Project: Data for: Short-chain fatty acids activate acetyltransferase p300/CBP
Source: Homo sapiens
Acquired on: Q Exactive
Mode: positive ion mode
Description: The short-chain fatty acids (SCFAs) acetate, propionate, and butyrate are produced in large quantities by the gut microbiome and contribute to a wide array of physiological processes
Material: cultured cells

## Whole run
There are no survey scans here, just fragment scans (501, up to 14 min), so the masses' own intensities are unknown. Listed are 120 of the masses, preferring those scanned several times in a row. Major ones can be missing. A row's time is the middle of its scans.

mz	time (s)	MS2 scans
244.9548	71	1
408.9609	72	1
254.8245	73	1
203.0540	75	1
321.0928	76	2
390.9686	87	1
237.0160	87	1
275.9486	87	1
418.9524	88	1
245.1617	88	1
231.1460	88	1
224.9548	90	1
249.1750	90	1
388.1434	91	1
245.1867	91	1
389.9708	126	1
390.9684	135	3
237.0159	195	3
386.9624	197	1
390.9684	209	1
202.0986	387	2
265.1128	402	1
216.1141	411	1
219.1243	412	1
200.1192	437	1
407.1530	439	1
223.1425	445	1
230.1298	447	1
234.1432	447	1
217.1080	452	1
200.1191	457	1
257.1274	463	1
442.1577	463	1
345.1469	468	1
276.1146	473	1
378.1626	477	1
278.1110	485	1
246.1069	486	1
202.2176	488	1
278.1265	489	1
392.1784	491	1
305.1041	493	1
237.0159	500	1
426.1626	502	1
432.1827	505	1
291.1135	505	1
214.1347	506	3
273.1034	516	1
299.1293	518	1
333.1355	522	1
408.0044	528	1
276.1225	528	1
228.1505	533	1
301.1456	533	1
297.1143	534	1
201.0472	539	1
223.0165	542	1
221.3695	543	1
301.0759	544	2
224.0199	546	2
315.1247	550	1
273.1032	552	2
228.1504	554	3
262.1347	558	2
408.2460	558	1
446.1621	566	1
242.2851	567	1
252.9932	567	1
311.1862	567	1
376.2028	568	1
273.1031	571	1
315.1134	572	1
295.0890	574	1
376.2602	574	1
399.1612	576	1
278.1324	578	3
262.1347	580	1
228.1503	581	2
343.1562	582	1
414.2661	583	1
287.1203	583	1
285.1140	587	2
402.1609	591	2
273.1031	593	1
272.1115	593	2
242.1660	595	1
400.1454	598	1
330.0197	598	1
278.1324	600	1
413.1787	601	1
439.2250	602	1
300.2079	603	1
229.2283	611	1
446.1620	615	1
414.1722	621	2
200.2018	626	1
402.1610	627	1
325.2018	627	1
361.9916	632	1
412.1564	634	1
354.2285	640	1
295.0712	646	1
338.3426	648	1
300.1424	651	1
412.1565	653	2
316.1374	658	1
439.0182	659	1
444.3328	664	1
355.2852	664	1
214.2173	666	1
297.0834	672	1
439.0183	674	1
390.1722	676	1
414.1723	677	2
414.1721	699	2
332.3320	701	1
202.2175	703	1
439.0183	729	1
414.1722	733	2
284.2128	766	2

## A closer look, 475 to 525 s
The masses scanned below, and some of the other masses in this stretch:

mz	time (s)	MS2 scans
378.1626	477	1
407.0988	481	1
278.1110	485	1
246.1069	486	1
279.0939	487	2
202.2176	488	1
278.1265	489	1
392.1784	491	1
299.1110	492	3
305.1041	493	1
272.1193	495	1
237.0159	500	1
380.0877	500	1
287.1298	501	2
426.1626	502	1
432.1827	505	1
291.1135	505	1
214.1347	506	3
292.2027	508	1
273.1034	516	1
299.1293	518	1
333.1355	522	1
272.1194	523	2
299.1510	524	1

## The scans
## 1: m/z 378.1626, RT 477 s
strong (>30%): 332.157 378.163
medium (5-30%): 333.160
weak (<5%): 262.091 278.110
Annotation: Best ion formula, uncertain: C22H21FN3O2+. Confidence 0.60.
Annotated peaks:
- 278.110 C17H13FN3+
- 332.157 C21H19FN3+
- 378.163 C22H21FN3O2+ (precursor)

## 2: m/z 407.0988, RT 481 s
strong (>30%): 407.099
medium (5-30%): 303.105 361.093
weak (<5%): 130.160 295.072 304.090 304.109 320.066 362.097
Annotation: Mass differences fit CH2O2 to 361.093. By mass alone: 130.160 C8H20N+.

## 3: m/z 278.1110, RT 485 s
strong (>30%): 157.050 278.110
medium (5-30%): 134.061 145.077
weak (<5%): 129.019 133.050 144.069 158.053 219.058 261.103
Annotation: By mass alone: 157.050 C7H9O4+, 133.050 C5H9O4+, 129.019 C5H5O4+.

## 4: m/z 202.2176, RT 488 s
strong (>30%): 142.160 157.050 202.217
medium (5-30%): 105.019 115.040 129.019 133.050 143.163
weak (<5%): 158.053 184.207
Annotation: Likely formula C12H27NO ([M+H]+, ion C12H28NO+).

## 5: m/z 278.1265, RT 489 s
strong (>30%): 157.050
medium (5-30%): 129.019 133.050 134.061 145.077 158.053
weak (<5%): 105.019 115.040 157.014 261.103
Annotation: By mass alone: 145.077 C9H9N2+.

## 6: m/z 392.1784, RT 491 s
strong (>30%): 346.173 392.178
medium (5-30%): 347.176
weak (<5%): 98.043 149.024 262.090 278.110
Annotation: Mass differences fit CH2O2 to 346.173. Candidate ion formulas, none certain: C23H23FN3O2+, score 0.10.

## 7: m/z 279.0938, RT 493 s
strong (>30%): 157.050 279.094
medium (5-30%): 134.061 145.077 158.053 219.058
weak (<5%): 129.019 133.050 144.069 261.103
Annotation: Best ion formula, uncertain: C18H16OP+. This scan alone may not settle the call.

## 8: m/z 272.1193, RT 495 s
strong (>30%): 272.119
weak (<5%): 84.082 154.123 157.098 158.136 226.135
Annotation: Ion formula C18H14N3+; adduct and structure open. This scan alone may not settle the call.

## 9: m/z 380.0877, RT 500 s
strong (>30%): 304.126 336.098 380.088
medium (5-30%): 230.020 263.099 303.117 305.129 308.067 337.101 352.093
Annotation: Mass differences fit CO to 352.093, CO2 to 336.098. Candidate ion formulas, none certain: C14H23ClN3O3S2+, score 0.11; C20H15FN3O2S+, score 0.10.

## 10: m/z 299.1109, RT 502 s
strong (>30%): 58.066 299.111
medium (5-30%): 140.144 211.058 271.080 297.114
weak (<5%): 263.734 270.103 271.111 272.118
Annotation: Ion formula C12H20NaO7+; adduct and structure open. This scan alone may not settle the call.

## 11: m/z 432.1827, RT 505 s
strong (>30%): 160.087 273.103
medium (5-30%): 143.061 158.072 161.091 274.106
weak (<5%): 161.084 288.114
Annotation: By mass alone: 160.087 C9H10N3+, 158.072 C9H8N3+, 143.061 C9H7N2+. Candidate ion formulas, none certain: C19H26N7O3S+, score 0.13.

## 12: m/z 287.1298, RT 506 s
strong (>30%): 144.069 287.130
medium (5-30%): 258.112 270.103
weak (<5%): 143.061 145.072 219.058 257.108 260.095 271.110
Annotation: Best ion formula, uncertain: C18H15N4+. Confidence 0.64.
Annotated peaks:
- 143.061 C9H7N2+
- 144.069 C9H8N2+•
- 270.103 C18H12N3+
- 287.130 C18H15N4+ (precursor)

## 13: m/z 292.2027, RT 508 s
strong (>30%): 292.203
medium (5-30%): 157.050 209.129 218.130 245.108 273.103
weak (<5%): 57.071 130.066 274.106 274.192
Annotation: Likely formula C16H25N3O2 ([M+H]+, ion C16H26N3O2+). Confidence 0.87.
Ranked candidates for C16H25N3O2 [M+H]+:
- Cc1cnc(NC(=O)C(C)(C)C)cc1NC(=O)C(C)(C)C (in silico), p=0.15
- Cc1cc(NC(=O)C(C)(C)C)ncc1NC(=O)C(C)(C)C, p=0.08
- not listed, p=0.77
Annotated peaks:
- 57.071 C4H9+
- 130.066 C9H8N+
- 209.129 C11H17N2O2+
- 218.130 C12H16N3O+
- 274.192 C16H24N3O+
- 292.203 C16H26N3O2+ (precursor)

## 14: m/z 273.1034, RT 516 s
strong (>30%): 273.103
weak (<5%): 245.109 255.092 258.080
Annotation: Likely formula C18H12N2O ([M+H]+, ion C18H13N2O+). Confidence 0.89.
Ranked candidates for C18H12N2O [M+H]+:
- 5,7-dihydroindolo[2,3-b]carbazol-6-ol, Oc1c2[nH]c3ccccc3c2cc2c1[nH]c1ccccc12, p=0.24
- 11,12-dihydroindolo[2,3-a]carbazol-5-ol, Oc1cc2c3ccccc3[nH]c2c2[nH]c3ccccc3c12, p=0.22
- O=C1C2=C3Nc4ccccc4C3C=CN2c2ccccc21, p=0.14
- 3-(quinolin-8-ylmethylidene)-1H-indol-2-one, O=C1Nc2ccccc2C1=Cc1cccc2cccnc12, p=0.05
- not listed, p=0.35
Annotated peaks:
- 245.109 C17H13N2+
- 255.092 C18H11N2+
- 258.080 C17H10N2O+•
- 273.103 C18H13N2O+ (precursor)

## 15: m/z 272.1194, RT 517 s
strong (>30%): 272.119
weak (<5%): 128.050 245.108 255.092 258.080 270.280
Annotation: Best ion formula, uncertain: C18H14N3+.

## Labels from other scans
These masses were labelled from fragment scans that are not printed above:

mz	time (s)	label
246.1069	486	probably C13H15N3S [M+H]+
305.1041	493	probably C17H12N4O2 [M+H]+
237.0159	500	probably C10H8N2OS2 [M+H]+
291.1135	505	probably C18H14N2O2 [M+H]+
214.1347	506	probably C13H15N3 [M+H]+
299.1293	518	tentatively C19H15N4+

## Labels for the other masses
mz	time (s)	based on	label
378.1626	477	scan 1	tentatively C22H21FN3O2+
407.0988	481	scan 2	unknown
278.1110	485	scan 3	unknown
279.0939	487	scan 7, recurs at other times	tentatively C18H16OP+ (perhaps background, or a peak's tail)
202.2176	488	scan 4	probably C12H27NO [M+H]+
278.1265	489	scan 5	unknown
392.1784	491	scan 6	unknown
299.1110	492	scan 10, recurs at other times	probably C12H20NaO7+ (perhaps background, or a peak's tail)
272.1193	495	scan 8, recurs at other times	probably C18H14N3+ (perhaps background, or a peak's tail)
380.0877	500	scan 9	unknown
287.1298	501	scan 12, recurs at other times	tentatively C18H15N4+ (perhaps background, or a peak's tail)
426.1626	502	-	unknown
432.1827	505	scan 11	unknown
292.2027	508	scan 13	probably C16H25N3O2 [M+H]+
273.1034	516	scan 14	probably C18H12N2O [M+H]+
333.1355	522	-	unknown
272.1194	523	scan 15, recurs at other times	tentatively C18H14N3+ (perhaps background, or a peak's tail)
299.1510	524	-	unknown